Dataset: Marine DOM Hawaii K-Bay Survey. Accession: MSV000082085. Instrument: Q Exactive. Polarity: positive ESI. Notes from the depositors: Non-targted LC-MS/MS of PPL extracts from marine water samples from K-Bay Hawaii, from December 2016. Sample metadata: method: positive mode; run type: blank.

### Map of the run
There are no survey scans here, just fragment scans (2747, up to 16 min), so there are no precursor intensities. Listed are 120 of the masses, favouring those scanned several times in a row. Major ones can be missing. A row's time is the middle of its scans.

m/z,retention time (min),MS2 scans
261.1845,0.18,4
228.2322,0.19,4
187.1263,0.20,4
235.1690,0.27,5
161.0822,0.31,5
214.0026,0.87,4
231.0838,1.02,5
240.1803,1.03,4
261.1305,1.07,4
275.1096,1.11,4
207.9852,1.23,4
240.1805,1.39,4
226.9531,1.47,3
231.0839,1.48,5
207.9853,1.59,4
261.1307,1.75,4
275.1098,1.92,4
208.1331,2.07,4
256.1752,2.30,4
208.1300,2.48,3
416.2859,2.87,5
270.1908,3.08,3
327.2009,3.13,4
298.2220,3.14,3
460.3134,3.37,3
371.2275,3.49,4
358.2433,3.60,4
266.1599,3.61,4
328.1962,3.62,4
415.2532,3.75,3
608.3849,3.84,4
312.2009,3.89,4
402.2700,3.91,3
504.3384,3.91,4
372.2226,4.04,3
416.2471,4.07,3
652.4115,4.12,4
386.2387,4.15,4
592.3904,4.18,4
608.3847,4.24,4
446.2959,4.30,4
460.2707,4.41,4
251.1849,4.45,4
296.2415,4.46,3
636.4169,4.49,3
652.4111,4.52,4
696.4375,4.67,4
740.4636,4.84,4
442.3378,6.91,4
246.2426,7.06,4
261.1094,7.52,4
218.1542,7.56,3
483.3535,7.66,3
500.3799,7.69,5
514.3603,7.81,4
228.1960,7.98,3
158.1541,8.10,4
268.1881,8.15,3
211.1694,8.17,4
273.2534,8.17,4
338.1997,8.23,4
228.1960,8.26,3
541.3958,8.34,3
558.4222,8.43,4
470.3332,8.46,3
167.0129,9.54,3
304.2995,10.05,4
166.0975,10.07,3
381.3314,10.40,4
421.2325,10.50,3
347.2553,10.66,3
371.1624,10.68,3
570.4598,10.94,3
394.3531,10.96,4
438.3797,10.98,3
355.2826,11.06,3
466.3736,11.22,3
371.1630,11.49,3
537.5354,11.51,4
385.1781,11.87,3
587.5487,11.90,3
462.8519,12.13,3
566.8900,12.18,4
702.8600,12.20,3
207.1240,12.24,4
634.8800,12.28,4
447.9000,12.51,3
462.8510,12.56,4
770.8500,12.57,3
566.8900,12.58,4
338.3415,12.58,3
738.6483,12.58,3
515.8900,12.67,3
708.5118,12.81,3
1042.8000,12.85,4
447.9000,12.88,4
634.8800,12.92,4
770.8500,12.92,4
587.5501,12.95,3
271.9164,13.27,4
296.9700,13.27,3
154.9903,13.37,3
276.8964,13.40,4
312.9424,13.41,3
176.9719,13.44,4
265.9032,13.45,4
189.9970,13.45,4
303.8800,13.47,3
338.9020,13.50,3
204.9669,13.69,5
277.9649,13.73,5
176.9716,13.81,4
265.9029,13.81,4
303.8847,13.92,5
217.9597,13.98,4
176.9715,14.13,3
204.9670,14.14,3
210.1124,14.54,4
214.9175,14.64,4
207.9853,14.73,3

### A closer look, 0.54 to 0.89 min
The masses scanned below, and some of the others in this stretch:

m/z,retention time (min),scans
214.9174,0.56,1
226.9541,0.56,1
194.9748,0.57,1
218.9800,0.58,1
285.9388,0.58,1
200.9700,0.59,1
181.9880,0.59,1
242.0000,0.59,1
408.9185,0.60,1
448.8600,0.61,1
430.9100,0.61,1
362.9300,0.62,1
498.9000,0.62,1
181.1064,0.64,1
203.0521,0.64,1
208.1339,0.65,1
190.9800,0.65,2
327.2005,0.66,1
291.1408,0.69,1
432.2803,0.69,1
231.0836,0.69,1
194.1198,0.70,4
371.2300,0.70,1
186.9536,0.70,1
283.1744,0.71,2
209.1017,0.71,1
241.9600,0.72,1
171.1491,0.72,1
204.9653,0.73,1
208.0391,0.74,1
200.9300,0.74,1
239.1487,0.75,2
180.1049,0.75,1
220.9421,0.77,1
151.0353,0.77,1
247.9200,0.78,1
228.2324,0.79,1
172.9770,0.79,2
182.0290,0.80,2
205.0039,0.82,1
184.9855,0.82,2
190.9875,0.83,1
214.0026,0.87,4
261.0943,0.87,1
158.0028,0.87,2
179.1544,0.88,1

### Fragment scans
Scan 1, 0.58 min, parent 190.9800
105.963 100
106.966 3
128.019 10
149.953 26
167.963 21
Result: Likely inorganic or metal-containing ion.

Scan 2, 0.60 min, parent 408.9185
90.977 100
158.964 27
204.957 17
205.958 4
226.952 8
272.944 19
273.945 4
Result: Likely inorganic or metal-containing ion.

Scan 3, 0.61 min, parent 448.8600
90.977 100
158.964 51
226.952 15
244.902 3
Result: Likely inorganic or metal-containing ion.

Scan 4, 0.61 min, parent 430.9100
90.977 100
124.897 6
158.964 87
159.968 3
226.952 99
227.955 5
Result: Likely salt cluster ion.

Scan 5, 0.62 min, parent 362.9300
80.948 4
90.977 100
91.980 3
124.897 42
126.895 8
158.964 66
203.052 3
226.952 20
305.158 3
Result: Likely salt cluster ion.

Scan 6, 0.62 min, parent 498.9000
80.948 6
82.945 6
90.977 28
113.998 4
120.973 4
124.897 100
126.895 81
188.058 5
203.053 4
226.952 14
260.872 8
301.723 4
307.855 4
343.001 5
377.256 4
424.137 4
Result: Likely salt cluster ion.

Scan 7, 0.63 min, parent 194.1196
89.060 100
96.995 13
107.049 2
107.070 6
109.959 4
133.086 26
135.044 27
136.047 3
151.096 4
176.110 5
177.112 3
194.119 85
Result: Best ion formula, uncertain: C11H16NO2+.
Assigned peaks: 135.044 C8H7O2+ (C3H9N lost); 194.119 precursor

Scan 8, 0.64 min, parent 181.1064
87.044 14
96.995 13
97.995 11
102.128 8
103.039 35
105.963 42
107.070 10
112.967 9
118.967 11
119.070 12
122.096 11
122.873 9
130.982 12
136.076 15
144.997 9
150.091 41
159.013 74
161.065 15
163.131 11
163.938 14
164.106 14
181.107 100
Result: Low-mass fragments fit 119.070 C5H11O3+, 107.070 C4H11O3+, 102.128 C6H16N+.

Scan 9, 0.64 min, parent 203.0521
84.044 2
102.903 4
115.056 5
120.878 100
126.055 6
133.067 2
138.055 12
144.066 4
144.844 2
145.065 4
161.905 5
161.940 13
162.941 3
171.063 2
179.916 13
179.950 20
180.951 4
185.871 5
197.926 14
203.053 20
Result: Best ion formula, uncertain: C6H12NaO6+. This spectrum alone may not be enough to confirm it. Much of the strong signal is not assigned to this ion.

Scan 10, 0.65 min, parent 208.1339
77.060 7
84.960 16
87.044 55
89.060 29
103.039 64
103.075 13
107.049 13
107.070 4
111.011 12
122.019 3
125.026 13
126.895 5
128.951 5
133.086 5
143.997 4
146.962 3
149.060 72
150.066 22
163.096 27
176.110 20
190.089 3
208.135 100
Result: Best ion formula, uncertain: C12H18NO2+.
Assigned peaks: 77.060 C3H9O2+; 87.044 C4H7O2+; 103.075 C5H11O2+; 107.049 C7H7O+; 149.060 C9H9O2+ (C3H9N lost); 208.135 precursor

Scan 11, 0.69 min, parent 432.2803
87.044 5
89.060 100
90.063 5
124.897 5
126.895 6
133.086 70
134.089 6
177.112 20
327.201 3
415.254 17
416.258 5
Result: Likely Nonaethylene glycol, OCCOCCOCCOCCOCCOCCOCCOCCOCCO (C18H38O10, [M+NH4]+).
Assigned peaks: 87.044 C4H7O2+; 89.060 C4H9O2+ (*CCOCCO); 133.086 C6H13O3+ (*CCOCCOCCO); 177.112 C8H17O4+ (*CCOCCOCCOCCO); 415.254 C18H39O10+ (NH3 lost)
Possible structures for C18H38O10 [M+NH4]+ (probability): Nonaethylene glycol, OCCOCCOCCOCCOCCOCCOCCOCCOCCO (0.87); not listed (0.13)

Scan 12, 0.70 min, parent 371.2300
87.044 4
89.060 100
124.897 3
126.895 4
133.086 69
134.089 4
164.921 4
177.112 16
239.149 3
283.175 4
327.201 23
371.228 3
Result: Low-mass fragments fit 133.086 C6H13O3+, 89.060 C4H9O2+.

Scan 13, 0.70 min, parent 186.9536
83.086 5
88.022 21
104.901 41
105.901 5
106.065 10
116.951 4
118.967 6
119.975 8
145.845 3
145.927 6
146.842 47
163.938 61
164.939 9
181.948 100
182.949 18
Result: Likely inorganic or metal-containing ion.

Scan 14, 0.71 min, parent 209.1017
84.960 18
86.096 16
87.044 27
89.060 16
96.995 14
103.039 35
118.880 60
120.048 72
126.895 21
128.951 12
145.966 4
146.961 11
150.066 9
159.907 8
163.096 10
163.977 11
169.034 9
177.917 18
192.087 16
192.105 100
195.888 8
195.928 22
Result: Losses from the precursor: CH2O2 to 163.096. Low-mass fragments fit 103.039 C4H7O3+, 89.060 C4H9O2+, 87.044 C4H7O2+, 86.096 C5H12N+.

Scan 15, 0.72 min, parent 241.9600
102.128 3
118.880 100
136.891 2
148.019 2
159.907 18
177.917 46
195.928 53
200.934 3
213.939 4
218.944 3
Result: Likely inorganic or metal-containing ion.

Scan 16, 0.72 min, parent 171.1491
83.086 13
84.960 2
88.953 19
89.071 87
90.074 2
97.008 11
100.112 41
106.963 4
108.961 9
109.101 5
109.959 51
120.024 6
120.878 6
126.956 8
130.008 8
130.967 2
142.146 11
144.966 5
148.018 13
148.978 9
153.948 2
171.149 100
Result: Likely formula C9H18N2O ([M+H]+, ion C9H19N2O+).
Assigned peaks: 83.086 C6H11+ (C3H8N2O lost); 89.071 C3H9N2O+ (C6H10 lost); 100.112 C6H14N+ (C3H5NO lost); 109.101 C8H13+ (CH6N2O lost); 171.149 precursor

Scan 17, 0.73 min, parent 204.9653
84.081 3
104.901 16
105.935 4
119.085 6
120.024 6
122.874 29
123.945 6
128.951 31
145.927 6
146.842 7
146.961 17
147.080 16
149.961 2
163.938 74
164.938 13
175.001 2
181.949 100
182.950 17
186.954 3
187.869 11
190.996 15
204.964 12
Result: Likely inorganic or metal-containing ion.

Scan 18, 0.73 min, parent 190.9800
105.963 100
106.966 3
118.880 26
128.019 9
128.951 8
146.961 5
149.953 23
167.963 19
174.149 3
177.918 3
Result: Likely inorganic or metal-containing ion.

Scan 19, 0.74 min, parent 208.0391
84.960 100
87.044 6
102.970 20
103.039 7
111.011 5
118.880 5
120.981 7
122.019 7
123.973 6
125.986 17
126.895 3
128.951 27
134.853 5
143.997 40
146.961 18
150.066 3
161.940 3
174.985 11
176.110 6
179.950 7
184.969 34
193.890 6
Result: Likely inorganic or metal-containing ion.

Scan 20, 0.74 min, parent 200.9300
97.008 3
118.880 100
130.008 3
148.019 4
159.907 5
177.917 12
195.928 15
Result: Likely inorganic or metal-containing ion.

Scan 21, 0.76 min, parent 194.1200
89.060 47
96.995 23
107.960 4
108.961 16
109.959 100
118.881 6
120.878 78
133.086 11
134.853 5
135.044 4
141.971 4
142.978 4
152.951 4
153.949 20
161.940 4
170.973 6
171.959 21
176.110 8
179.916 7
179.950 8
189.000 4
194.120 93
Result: Low-mass fragments fit 89.060 C4H9O2+.

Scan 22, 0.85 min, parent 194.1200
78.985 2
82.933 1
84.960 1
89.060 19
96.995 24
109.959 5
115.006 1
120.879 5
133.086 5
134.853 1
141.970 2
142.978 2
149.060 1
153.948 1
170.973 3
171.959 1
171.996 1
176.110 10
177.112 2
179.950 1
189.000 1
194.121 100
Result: Losses from the precursor: H2O to 176.110. Low-mass fragments fit 89.060 C4H9O2+.

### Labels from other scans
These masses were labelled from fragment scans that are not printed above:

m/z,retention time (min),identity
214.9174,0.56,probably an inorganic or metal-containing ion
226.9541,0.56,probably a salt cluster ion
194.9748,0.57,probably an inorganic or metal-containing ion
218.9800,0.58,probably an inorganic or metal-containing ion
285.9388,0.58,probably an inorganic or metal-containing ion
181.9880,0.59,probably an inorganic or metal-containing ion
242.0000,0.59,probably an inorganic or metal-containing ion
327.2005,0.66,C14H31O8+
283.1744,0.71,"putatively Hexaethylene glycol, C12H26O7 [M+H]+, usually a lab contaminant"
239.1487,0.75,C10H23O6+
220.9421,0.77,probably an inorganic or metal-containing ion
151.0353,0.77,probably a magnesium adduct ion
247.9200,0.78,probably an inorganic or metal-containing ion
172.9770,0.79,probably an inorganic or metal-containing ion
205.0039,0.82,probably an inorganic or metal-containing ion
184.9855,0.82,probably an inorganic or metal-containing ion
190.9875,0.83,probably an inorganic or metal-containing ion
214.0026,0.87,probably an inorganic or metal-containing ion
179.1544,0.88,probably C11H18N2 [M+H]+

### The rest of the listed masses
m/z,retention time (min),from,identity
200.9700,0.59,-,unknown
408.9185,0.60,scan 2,probably an inorganic or metal-containing ion
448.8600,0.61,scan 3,probably an inorganic or metal-containing ion
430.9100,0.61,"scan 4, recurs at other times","probably a salt cluster ion (perhaps background, or a peak's tail)"
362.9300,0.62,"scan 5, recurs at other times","probably a salt cluster ion (perhaps background, or a peak's tail)"
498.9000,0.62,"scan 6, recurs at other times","probably a salt cluster ion (perhaps background, or a peak's tail)"
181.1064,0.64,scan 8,unknown
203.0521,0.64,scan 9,tentatively C6H12NaO6+ (the spectrum may be mixed)
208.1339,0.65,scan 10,tentatively C12H18NO2+
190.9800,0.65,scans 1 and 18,probably an inorganic or metal-containing ion
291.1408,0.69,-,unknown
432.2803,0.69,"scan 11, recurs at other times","likely Nonaethylene glycol, C18H38O10 [M+NH4]+, usually a lab contaminant (perhaps background, or a peak's tail)"
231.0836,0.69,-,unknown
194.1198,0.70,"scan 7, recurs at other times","tentatively C11H16NO2+ (perhaps background, or a peak's tail)"
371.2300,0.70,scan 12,unknown
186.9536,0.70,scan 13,probably an inorganic or metal-containing ion
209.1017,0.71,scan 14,unknown
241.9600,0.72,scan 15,probably an inorganic or metal-containing ion
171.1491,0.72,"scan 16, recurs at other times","probably C9H18N2O [M+H]+ (perhaps background, or a peak's tail)"
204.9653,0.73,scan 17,probably an inorganic or metal-containing ion
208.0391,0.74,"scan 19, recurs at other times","probably an inorganic or metal-containing ion (perhaps background, or a peak's tail)"
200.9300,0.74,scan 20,probably an inorganic or metal-containing ion
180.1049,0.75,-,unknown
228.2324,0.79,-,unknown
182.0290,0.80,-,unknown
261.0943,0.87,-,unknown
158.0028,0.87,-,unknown